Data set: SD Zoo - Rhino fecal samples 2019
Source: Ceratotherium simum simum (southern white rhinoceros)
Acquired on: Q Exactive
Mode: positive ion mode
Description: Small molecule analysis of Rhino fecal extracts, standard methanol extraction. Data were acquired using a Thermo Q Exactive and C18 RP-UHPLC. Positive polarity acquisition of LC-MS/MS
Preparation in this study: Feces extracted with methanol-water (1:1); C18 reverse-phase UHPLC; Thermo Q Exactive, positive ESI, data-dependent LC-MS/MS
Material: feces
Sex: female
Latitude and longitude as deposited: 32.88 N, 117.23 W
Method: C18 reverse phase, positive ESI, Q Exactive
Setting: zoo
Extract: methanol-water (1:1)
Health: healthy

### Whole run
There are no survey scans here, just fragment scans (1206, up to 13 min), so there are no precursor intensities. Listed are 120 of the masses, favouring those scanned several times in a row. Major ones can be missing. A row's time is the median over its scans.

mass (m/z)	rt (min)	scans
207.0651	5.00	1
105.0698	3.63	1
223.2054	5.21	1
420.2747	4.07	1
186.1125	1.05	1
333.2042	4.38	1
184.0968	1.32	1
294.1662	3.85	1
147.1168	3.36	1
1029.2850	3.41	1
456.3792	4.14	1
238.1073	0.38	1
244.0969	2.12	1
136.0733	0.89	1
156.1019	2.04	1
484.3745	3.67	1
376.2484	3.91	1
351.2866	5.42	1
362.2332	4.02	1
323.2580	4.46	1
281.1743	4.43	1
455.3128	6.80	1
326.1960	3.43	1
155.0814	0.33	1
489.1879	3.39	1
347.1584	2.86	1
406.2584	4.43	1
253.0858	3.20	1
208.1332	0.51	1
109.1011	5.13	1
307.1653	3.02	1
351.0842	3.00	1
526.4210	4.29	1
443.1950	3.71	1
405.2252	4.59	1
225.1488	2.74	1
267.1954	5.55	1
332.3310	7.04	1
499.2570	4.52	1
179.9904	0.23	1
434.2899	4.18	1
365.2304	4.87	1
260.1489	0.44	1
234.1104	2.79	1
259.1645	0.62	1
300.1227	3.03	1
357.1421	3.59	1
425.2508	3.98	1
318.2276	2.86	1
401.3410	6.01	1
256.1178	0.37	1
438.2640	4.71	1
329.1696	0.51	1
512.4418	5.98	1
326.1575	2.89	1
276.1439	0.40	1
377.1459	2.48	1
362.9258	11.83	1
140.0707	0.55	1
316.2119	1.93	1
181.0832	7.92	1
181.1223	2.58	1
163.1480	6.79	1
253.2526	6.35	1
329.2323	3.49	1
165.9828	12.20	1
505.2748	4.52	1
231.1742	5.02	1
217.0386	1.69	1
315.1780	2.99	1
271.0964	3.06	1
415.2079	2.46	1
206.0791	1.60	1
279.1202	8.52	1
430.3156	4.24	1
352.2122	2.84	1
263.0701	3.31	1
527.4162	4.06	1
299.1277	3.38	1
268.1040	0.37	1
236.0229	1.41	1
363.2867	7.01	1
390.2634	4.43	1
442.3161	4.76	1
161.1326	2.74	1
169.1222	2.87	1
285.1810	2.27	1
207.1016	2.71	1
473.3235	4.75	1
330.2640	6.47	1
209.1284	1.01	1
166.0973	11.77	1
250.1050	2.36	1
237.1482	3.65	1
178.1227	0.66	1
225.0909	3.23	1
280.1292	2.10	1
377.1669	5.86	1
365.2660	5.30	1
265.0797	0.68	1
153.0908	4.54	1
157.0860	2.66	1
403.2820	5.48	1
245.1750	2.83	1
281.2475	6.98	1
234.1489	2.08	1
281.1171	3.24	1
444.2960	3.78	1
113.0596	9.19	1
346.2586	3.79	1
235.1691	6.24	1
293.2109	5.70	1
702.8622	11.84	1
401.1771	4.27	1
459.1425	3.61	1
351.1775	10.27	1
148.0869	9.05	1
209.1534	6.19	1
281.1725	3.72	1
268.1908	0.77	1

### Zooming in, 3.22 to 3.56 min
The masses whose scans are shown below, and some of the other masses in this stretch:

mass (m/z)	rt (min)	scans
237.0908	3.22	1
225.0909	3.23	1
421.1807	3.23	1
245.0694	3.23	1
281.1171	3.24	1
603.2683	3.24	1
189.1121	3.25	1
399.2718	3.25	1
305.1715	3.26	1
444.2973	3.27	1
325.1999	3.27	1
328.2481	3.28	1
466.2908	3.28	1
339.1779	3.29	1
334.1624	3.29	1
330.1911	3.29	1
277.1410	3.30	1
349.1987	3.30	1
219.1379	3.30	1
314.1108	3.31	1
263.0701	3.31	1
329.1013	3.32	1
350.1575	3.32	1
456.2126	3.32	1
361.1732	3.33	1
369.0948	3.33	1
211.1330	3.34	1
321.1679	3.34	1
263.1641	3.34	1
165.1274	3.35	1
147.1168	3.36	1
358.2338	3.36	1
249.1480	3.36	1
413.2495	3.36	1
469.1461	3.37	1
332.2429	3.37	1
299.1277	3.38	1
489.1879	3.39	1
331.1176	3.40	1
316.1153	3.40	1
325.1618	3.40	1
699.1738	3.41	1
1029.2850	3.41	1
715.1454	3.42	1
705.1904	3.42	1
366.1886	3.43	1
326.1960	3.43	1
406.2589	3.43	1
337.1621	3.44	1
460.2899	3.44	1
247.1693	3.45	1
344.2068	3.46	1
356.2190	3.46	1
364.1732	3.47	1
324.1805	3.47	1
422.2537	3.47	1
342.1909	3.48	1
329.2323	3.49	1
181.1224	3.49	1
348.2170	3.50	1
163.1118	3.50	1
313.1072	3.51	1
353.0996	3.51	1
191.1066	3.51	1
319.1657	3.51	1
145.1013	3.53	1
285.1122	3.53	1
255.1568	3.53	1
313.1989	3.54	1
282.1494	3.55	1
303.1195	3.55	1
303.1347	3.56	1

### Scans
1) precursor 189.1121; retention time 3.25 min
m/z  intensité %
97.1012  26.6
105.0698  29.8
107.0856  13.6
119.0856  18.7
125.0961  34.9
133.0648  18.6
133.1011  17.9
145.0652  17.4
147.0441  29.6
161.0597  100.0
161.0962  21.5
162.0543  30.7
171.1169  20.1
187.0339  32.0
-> Likely formula C9H16O4 ([M+H]+, ion C9H17O4+).

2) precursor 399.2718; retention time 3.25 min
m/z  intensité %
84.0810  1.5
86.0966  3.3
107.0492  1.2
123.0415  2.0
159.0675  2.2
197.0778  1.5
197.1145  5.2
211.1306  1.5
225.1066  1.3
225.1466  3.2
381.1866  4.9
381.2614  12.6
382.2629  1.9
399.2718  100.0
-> Losses from the precursor: H2O to 381.2614. By mass alone: 107.0492 C7H7O+, 86.0966 C5H12N+, 84.0810 C5H10N+. Often a marker: 86.0966 (leucine or isoleucine immonium); isomers are possible. Formula: undetermined. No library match.

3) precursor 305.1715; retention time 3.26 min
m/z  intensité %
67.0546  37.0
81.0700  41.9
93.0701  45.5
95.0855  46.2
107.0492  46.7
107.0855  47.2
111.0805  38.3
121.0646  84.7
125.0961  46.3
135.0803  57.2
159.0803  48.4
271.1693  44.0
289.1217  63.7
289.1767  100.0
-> By mass alone: 135.0803 C9H11O+, 125.0961 C8H13O+, 121.0646 C8H9O+, 111.0805 C7H11O+, 107.0855 C8H11+, 107.0492 C7H7O+, 95.0855 C7H11+, 93.0701 C7H9+, 81.0700 C6H9+, 67.0546 C5H7+. Formula: undetermined. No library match.

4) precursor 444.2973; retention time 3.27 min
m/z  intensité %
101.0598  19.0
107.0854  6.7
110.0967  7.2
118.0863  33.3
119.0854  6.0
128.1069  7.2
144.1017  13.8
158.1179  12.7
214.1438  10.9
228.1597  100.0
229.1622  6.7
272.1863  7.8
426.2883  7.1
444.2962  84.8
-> By mass alone: 158.1179 C8H16NO2+, 144.1017 C7H14NO2+, 128.1069 C7H14NO+, 119.0854 C9H11+, 118.0863 C5H12NO2+, 110.0967 C7H12N+, 107.0854 C8H11+, 101.0598 C5H9O2+. Formula: undetermined. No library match.

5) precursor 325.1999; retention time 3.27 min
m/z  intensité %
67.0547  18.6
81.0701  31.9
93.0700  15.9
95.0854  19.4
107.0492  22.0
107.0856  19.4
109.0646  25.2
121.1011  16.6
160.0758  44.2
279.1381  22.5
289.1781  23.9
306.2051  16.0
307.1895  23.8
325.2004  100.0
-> Losses from the precursor: H2O to 307.1895, 2 H2O to 289.1781. By mass alone: 121.1011 C9H13+, 109.0646 C7H9O+, 107.0856 C8H11+, 107.0492 C7H7O+, 95.0854 C7H11+, 93.0700 C7H9+, 81.0701 C6H9+, 67.0547 C5H7+. Formula: undetermined. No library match.

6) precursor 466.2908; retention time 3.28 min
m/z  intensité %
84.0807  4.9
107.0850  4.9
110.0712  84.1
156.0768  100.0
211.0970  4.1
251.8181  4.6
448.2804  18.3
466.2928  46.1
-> Likely formula C24H39N3O6 ([M+H]+, ion C24H40N3O6+). (p = 0.79). Likely class: Carboxylic acids and derivatives.
Annotated peaks:
- m/z 84.0807 C5H10N+
- m/z 107.0850 C8H11+
- m/z 110.0712 C5H8N3+
- m/z 156.0768 C6H10N3O2+
- m/z 211.0970 C11H15O4+
- m/z 448.2804 C24H38N3O5+
- m/z 466.2928 C24H40N3O6+ (precursor)

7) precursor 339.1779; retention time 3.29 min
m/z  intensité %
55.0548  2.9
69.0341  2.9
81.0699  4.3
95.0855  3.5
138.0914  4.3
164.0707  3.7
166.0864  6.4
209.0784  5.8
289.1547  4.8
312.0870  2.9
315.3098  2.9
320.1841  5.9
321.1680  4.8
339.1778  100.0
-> Tentative composition C16H28NaO6+. A better scan would help confirm this.

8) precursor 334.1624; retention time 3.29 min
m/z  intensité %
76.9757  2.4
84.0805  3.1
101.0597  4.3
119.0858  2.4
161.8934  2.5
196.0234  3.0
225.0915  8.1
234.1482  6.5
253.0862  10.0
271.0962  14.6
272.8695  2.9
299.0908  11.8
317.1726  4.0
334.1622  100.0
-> The ion is C16H25NNaO5+. This ion alone may not settle the call.

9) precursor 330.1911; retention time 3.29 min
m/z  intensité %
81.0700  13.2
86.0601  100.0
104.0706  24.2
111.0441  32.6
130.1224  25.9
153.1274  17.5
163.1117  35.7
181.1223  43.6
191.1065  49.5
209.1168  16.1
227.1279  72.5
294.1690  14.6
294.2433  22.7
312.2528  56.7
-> Likely formula C16H27NO6 ([M+H]+, ion C16H28NO6+). (p = 0.95). Likely class: Carboxylic acids and derivatives.
Annotated peaks:
- m/z 81.0700 C6H9+
- m/z 86.0601 C4H8NO+
- m/z 104.0706 C4H10NO2+
- m/z 111.0441 C6H7O2+
- m/z 130.1224 C7H16NO+
- m/z 153.1274 C10H17O+
- m/z 163.1117 C11H15O+
- m/z 181.1223 C11H17O2+
- m/z 209.1168 C12H17O3+
- m/z 227.1279 C12H19O4+

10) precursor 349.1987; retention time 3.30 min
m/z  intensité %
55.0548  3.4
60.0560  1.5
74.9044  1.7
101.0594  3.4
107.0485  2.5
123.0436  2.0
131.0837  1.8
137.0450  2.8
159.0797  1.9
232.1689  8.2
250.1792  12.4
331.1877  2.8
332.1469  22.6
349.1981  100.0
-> Losses from the precursor: H2O to 331.1877. By mass alone: 123.0436 C7H7O2+, 101.0594 C5H9O2+. Formula: undetermined. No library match.

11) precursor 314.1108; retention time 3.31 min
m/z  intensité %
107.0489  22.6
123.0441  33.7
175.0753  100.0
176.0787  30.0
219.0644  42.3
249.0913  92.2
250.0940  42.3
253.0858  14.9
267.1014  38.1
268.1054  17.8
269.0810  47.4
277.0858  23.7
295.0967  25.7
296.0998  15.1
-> Losses from the precursor: H2O to 296.0998. By mass alone: 123.0441 C7H7O2+, 107.0489 C7H7O+. Formula: undetermined. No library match.

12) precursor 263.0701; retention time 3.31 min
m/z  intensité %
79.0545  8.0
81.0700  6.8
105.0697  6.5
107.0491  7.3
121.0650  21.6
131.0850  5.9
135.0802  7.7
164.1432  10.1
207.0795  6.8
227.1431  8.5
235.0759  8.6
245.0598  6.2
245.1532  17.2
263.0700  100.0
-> Tentative composition C17H11O3+.

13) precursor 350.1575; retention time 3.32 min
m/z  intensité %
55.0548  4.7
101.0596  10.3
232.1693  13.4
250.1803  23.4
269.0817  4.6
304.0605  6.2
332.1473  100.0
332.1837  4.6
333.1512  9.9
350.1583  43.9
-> Tentative composition C16H25NNaO6+. (p = 0.61).
Annotated peaks:
- m/z 55.0548 C4H7+
- m/z 101.0596 C5H9O2+
- m/z 232.1693 C15H22NO+
- m/z 332.1473 C16H23NNaO5+
- m/z 350.1583 C16H25NNaO6+ (precursor)

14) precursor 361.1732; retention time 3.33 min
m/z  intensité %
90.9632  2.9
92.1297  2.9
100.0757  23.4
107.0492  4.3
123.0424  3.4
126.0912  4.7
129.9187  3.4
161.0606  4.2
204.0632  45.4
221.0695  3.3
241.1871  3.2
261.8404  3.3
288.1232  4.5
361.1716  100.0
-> Tentative composition C17H26N2NaO5+. A better scan would help confirm this. (p = 0.87).
Annotated peaks:
- m/z 100.0757 C5H10NO+
- m/z 107.0492 C7H7O+
- m/z 123.0424 C5H8NaO2+
- m/z 126.0912 C7H12NO+
- m/z 161.0606 C10H9O2+
- m/z 204.0632 C9H11NNaO3+
- m/z 288.1232 C16H18NO4+
- m/z 361.1716 C17H26N2NaO5+ (precursor)

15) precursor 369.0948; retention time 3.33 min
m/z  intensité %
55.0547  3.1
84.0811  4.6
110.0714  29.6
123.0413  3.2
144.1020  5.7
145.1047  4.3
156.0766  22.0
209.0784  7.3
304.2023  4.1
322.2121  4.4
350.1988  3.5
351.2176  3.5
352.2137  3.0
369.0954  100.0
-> By mass alone: 156.0766 C6H10N3O2+, 144.1020 C7H14NO2+, 110.0714 C5H8N3+, 84.0811 C5H10N+, 55.0547 C4H7+. Often a marker: 110.0714 (histidine immonium), 84.0811 (lysine or pipecolate immonium); isomers are possible. Formula: undetermined. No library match.

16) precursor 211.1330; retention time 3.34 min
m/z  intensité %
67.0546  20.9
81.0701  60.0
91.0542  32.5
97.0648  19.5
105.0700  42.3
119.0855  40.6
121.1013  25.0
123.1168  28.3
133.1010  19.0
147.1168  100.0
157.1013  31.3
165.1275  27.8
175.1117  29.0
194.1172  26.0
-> A weak lead: FA 12:2;O2, C12H20O4, [M+H-H2O]+. (p = 0.50).
Annotated peaks:
- m/z 67.0546 C5H7+
- m/z 81.0701 C6H9+
- m/z 91.0542 C7H7+
- m/z 97.0648 C6H9O+
- m/z 105.0700 C8H9+
- m/z 119.0855 C9H11+
- m/z 121.1013 C9H13+
- m/z 123.1168 C9H15+
- m/z 133.1010 C10H13+
- m/z 147.1168 C11H15+
- m/z 157.1013 C12H13+
- m/z 165.1275 C11H17O+
- m/z 175.1117 C12H15O+

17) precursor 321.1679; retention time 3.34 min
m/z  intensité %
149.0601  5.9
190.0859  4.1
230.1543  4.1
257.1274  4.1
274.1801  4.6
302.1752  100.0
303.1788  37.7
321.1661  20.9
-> Tentative composition C16H26NaO5+. A better scan would help confirm this. Much of the strong signal is not assigned to this ion.

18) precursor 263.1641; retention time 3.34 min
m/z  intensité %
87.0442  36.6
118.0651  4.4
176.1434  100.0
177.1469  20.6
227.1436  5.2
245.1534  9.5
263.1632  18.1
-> The ion is C16H23O3+. A better scan would help confirm this.

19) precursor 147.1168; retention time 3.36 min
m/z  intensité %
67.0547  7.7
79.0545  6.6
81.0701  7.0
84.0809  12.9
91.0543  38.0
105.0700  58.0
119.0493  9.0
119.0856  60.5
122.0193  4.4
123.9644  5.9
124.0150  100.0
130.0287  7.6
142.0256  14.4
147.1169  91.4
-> Losses from the precursor: C2H4 to 119.0856, C3H6 to 105.0700, C4H8 to 91.0543. By mass alone: 119.0856 C9H11+, 105.0700 C8H9+, 91.0543 C7H7+, 81.0701 C6H9+, 79.0545 C6H7+, 67.0547 C5H7+. Often a marker: 91.0543 (benzyl or tropylium); isomers are possible. Formula: undetermined. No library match.

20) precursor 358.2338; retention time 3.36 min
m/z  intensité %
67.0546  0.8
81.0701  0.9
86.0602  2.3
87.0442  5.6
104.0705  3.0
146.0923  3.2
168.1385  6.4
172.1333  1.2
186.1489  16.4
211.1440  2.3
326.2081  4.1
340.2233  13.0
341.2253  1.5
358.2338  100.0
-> Tentative composition C17H32N3O5+. A better scan would help confirm this. (p = 0.79).
Annotated peaks:
- m/z 67.0546 C5H7+
- m/z 81.0701 C6H9+
- m/z 86.0602 C4H8NO+
- m/z 87.0442 C4H7O2+
- m/z 104.0705 C4H10NO2+
- m/z 146.0923 C5H12N3O2+
- m/z 168.1385 C10H18NO+
- m/z 172.1333 C9H18NO2+
- m/z 186.1489 C10H20NO2+
- m/z 211.1440 C11H19N2O2+
- m/z 326.2081 C16H28N3O4+
- m/z 340.2233 C17H30N3O4+
- m/z 358.2338 C17H32N3O5+ (precursor)

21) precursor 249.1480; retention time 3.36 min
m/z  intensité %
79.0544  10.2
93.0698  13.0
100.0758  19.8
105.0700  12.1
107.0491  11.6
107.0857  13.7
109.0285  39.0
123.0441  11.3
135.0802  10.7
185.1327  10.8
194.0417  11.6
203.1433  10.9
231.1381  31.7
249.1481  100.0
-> Likely formula C15H20O3 ([M+H]+, ion C15H21O3+). (p = 1.00).
Structure candidates for C15H20O3 [M+H]+, most likely first:
- Atractylenolide III, C=C1CCCC2(C)CC3(O)OC(=O)C(C)=C3CC12, p=14%
- other, p=86%
Annotated peaks:
- m/z 79.0544 C6H7+
- m/z 93.0698 C7H9+
- m/z 105.0700 C8H9+
- m/z 107.0491 C7H7O+
- m/z 107.0857 C8H11+
- m/z 109.0285 C6H5O2+
- m/z 123.0441 C7H7O2+
- m/z 135.0802 C9H11O+
- m/z 185.1327 C14H17+
- m/z 203.1433 C14H19O+
- m/z 231.1381 C15H19O2+
- m/z 249.1481 C15H21O3+ (precursor)

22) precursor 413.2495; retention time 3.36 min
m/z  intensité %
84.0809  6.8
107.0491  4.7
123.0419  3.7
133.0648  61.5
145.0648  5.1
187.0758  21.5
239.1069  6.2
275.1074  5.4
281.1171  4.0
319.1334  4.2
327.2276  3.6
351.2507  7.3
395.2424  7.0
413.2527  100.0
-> By mass alone: 107.0491 C7H7O+, 84.0809 C5H10N+. Tentative formulas, best first: C17H37N2O9+ 0.31. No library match.

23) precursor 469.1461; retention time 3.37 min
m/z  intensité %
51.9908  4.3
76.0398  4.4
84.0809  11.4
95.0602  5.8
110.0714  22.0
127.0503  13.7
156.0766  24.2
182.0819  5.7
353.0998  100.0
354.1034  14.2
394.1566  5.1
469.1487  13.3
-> By mass alone: 156.0766 C6H10N3O2+, 127.0503 C5H7N2O2+, 110.0714 C5H8N3+, 95.0602 C5H7N2+, 84.0809 C5H10N+. Often a marker: 110.0714 (histidine immonium); isomers are possible. Tentative formulas, best first: C24H26ClN4O2S+ 0.17. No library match.

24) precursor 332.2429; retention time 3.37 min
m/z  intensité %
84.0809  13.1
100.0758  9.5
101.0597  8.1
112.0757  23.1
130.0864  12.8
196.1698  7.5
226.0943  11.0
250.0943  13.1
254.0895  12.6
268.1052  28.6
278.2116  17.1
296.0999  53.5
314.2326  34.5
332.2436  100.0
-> Likely formula C17H33NO5 ([M+H]+, ion C17H34NO5+). (p = 0.97). Likely class: Fatty Acyls.
Structure candidates for C17H33NO5 [M+H]+, most likely first:
- O=C(O)CCCCCCCCCC(O)CNCCCCC(=O)O (in silico), p=11%
- other, p=89%
Annotated peaks:
- m/z 84.0809 C5H10N+
- m/z 100.0758 C5H10NO+
- m/z 101.0597 C5H9O2+
- m/z 112.0757 C6H10NO+
- m/z 130.0864 C6H12NO2+
- m/z 196.1698 C12H22NO+
- m/z 278.2116 C17H28NO2+
- m/z 314.2326 C17H32NO4+
- m/z 332.2436 C17H34NO5+ (precursor)

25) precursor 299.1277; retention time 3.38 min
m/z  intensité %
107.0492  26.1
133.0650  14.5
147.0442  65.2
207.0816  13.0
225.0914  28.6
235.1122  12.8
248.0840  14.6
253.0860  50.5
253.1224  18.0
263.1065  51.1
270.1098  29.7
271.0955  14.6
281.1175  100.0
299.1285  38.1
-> Likely Enterolactone, O=C1OCC(Cc2cccc(O)c2)C1Cc1cccc(O)c1 (C18H18O4, [M+H]+). (p = 0.72).
Structure candidates for C18H18O4 [M+H]+, most likely first:
- Enterolactone, O=C1OCC(Cc2cccc(O)c2)C1Cc1cccc(O)c1, p=72%
- other, p=28%
Annotated peaks:
- m/z 107.0492 C7H7O+ from *Cc1cccc(O)c1
- m/z 133.0650 C9H9O+
- m/z 147.0442 C9H7O2+
- m/z 225.0914 C15H13O2+
- m/z 235.1122 C17H15O+
- m/z 248.0840 C17H12O2+•
- m/z 253.0860 C16H13O3+
- m/z 253.1224 C17H17O2+
- m/z 263.1065 C18H15O2+
- m/z 281.1175 C18H17O3+
- m/z 299.1285 C18H19O4+ (precursor)

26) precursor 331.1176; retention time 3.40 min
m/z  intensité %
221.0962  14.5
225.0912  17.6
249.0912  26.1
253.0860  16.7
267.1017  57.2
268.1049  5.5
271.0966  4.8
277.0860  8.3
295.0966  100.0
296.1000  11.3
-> Likely formula C18H18O6 ([M+H]+, ion C18H19O6+). (p = 0.91).
Structure candidates for C18H18O6 [M+H]+, most likely first:
- O=C(O)CCc1ccc(O)c(-c2cc(CCC(=O)O)ccc2O)c1, p=26%
- O=C(O)CCc1ccc(Oc2cc(CCC(=O)O)ccc2O)cc1, p=8%
- other, p=66%
Annotated peaks:
- m/z 221.0962 C16H13O+
- m/z 225.0912 C15H13O2+
- m/z 249.0912 C17H13O2+
- m/z 253.0860 C16H13O3+
- m/z 267.1017 C17H15O3+
- m/z 271.0966 C16H15O4+
- m/z 277.0860 C18H13O3+
- m/z 295.0966 C18H15O4+

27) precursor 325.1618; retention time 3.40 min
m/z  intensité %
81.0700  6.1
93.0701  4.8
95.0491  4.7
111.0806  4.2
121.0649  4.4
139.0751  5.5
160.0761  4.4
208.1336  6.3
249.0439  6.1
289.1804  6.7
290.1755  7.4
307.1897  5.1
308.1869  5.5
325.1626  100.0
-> Tentative composition C15H26NaO6+. A better scan would help confirm this. (p = 0.73).
Annotated peaks:
- m/z 81.0700 C6H9+
- m/z 93.0701 C7H9+
- m/z 95.0491 C6H7O+
- m/z 111.0806 C7H11O+
- m/z 121.0649 C8H9O+
- m/z 139.0751 C8H11O2+
- m/z 325.1626 C15H26NaO6+ (precursor)

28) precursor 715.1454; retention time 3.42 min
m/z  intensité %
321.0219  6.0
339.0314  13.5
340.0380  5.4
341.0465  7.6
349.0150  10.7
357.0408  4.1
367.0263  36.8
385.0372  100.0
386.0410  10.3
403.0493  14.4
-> Tentative formulas, best first: C34H33Cl2N2O11+ 0.10. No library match.

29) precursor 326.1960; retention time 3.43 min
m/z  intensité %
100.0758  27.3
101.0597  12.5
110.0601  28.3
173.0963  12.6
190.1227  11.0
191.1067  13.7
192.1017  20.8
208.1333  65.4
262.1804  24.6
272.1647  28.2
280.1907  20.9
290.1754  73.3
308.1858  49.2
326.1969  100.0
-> The ion is C17H28NO5+. (p = 0.99).
Annotated peaks:
- m/z 100.0758 C5H10NO+
- m/z 101.0597 C5H9O2+
- m/z 110.0601 C6H8NO+
- m/z 173.0963 C12H13O+
- m/z 190.1227 C12H16NO+
- m/z 191.1067 C12H15O2+
- m/z 192.1017 C11H14NO2+
- m/z 208.1333 C12H18NO2+
- m/z 262.1804 C16H24NO2+
- m/z 272.1647 C17H22NO2+
- m/z 280.1907 C16H26NO3+
- m/z 290.1754 C17H24NO3+
- m/z 308.1858 C17H26NO4+
- m/z 326.1969 C17H28NO5+ (precursor)

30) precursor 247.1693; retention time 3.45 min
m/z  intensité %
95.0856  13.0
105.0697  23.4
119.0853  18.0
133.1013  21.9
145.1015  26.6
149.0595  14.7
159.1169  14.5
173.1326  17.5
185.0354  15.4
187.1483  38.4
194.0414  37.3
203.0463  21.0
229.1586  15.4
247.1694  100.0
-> The ion is C16H23O2+. (p = 0.99).
Annotated peaks:
- m/z 95.0856 C7H11+
- m/z 105.0697 C8H9+
- m/z 119.0853 C9H11+
- m/z 133.1013 C10H13+
- m/z 145.1015 C11H13+
- m/z 149.0595 C9H9O2+
- m/z 159.1169 C12H15+
- m/z 173.1326 C13H17+
- m/z 187.1483 C14H19+
- m/z 229.1586 C16H21O+
- m/z 247.1694 C16H23O2+ (precursor)

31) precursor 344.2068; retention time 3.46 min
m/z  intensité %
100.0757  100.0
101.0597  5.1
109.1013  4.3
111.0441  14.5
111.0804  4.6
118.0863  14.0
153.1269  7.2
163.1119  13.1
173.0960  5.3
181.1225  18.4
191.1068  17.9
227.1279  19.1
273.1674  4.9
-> Likely formula C17H29NO6 ([M+H]+, ion C17H30NO6+). (p = 0.71).
Annotated peaks:
- m/z 100.0757 C5H10NO+
- m/z 101.0597 C5H9O2+
- m/z 109.1013 C8H13+
- m/z 111.0441 C6H7O2+
- m/z 111.0804 C7H11O+
- m/z 118.0863 C5H12NO2+
- m/z 153.1269 C10H17O+
- m/z 163.1119 C11H15O+
- m/z 173.0960 C12H13O+
- m/z 181.1225 C11H17O2+
- m/z 227.1279 C12H19O4+

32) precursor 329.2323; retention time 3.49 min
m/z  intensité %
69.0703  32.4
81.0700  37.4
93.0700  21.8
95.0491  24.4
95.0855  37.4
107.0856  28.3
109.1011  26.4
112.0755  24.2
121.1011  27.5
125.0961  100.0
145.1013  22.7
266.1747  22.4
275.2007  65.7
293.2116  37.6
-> The ion is C18H33O5+. (p = 1.00).
Annotated peaks:
- m/z 69.0703 C5H9+
- m/z 81.0700 C6H9+
- m/z 93.0700 C7H9+
- m/z 95.0491 C6H7O+
- m/z 95.0855 C7H11+
- m/z 107.0856 C8H11+
- m/z 109.1011 C8H13+
- m/z 121.1011 C9H13+
- m/z 125.0961 C8H13O+
- m/z 145.1013 C11H13+
- m/z 275.2007 C18H27O2+
- m/z 293.2116 C18H29O3+

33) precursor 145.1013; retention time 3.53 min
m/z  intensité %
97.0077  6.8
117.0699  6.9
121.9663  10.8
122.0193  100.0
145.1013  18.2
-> The ion is C11H13+. May be an in-source fragment. Much of the strong signal is not assigned to this ion.

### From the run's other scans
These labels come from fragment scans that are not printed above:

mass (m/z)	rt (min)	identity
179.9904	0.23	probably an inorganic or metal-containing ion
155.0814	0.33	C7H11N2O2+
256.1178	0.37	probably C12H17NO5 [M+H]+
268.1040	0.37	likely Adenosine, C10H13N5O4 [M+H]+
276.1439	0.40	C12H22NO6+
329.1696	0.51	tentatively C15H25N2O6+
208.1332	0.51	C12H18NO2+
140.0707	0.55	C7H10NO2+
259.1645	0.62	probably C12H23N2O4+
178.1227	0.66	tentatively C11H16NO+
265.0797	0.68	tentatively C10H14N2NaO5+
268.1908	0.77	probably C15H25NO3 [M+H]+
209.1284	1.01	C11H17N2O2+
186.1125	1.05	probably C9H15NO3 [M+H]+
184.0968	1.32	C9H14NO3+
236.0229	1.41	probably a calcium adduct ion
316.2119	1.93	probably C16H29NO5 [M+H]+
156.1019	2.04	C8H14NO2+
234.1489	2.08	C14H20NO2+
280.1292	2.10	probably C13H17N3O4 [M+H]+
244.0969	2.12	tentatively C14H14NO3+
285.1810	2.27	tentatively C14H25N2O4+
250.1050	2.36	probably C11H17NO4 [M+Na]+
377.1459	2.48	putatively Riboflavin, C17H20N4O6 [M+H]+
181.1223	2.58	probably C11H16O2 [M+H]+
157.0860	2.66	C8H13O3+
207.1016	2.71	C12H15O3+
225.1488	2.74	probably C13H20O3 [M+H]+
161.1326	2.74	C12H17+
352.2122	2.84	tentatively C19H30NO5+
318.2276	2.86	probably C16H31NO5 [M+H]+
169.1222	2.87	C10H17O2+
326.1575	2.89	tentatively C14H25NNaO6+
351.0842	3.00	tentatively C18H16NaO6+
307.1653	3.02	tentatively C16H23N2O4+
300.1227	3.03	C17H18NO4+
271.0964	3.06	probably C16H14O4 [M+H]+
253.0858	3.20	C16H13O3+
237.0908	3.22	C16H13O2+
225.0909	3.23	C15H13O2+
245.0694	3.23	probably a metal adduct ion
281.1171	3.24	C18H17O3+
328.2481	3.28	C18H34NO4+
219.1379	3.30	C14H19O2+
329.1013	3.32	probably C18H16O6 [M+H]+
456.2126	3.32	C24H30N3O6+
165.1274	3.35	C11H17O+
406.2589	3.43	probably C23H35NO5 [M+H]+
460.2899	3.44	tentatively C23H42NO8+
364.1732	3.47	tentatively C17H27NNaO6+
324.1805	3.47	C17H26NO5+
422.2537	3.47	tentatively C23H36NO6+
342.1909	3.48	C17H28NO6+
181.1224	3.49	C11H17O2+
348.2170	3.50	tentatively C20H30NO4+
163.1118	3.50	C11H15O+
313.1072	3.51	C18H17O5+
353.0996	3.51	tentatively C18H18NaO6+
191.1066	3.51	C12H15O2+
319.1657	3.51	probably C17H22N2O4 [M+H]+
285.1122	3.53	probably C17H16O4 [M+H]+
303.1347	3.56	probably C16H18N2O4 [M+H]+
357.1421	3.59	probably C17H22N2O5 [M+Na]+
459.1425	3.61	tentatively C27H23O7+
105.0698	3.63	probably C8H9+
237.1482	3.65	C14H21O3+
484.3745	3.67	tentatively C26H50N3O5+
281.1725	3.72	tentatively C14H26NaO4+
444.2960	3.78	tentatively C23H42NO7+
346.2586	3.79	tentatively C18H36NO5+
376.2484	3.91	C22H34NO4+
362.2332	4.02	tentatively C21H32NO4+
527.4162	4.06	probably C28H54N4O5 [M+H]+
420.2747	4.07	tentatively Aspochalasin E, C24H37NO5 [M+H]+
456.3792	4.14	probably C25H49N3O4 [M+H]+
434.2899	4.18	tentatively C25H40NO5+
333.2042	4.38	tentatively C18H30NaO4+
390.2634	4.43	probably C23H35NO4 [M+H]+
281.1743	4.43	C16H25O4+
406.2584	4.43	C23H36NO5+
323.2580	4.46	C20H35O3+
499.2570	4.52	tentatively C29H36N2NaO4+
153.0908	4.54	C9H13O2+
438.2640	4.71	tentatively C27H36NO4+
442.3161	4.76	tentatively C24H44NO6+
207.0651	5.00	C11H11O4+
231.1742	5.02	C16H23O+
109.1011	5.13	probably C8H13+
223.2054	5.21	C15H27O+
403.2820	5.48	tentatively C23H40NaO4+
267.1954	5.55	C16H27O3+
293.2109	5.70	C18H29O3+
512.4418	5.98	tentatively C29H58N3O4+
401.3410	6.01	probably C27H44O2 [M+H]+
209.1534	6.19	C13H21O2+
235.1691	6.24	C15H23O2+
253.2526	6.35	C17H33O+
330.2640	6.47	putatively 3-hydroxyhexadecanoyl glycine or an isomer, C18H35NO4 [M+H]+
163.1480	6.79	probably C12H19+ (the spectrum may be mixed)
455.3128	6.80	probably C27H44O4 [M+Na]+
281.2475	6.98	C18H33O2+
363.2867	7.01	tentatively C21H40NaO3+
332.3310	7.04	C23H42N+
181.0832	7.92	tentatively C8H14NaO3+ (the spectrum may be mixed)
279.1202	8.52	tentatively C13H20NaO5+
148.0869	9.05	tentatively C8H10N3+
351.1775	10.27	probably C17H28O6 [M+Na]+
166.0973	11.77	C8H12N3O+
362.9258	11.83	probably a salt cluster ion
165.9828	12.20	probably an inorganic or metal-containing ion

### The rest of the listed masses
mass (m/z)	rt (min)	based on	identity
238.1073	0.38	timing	probably [M+H-H2O]+ of the molecule that gives 256.1178 (C12H17NO5)
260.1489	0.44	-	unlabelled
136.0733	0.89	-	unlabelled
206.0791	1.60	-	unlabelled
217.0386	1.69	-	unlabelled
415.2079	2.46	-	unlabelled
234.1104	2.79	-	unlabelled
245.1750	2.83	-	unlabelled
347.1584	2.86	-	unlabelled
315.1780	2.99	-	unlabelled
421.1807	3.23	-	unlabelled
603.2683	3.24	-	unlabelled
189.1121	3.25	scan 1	probably C9H16O4 [M+H]+
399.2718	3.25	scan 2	unlabelled
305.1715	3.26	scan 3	unlabelled
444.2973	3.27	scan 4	unlabelled
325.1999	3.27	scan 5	unlabelled
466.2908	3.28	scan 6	probably C24H39N3O6 [M+H]+
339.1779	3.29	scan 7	tentatively C16H28NaO6+
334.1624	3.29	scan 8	probably C16H25NNaO5+
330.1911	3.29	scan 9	probably C16H27NO6 [M+H]+
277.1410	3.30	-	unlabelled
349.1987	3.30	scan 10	unlabelled
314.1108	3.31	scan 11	unlabelled
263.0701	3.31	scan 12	tentatively C17H11O3+
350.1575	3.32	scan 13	tentatively C16H25NNaO6+
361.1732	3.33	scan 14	tentatively C17H26N2NaO5+
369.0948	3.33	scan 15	unlabelled
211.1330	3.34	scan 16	tentatively FA 12:2;O2, C12H20O4 [M+H-H2O]+
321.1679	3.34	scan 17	tentatively C16H26NaO5+ (the spectrum may be mixed)
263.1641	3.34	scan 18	probably C16H23O3+
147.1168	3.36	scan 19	unlabelled
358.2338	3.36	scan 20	tentatively C17H32N3O5+
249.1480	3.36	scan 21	probably C15H20O3 [M+H]+
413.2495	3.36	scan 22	unlabelled
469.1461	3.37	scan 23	unlabelled
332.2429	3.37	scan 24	probably C17H33NO5 [M+H]+
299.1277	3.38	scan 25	likely Enterolactone, C18H18O4 [M+H]+
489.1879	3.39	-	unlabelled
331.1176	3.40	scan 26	probably C18H18O6 [M+H]+
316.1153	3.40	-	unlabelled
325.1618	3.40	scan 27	tentatively C15H26NaO6+
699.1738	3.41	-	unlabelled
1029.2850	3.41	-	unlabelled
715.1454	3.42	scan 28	unlabelled
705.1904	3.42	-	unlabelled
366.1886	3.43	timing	probably [M+Na]+ of the molecule that gives 344.2068 (C17H29NO6)
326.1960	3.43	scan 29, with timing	probably [M+H-H2O]+ of the molecule that gives 344.2068 (C17H29NO6)
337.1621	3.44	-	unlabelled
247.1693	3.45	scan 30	C16H23O2+
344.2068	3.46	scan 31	probably C17H29NO6 [M+H]+
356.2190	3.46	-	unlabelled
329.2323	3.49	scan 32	C18H33O5+
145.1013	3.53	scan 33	probably C11H13+ (the spectrum may be mixed)
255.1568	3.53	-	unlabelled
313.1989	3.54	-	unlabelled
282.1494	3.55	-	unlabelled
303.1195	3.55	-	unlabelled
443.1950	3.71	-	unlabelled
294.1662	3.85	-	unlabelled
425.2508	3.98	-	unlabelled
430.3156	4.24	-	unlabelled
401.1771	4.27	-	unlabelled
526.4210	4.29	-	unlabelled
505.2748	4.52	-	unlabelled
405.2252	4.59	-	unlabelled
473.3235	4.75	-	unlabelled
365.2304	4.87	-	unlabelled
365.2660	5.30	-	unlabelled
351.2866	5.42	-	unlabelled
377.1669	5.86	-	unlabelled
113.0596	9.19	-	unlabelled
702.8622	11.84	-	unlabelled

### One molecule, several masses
- At 0.37 min, 2 masses probably come from one molecule, C12H17NO5: 256.1178 [M+H]+ and 238.1073 [M+H-H2O]+.
- At 3.46 min, 3 masses probably come from one molecule, C17H29NO6: 344.2068 [M+H]+, 366.1886 [M+Na]+ and 326.1960 [M+H-H2O]+.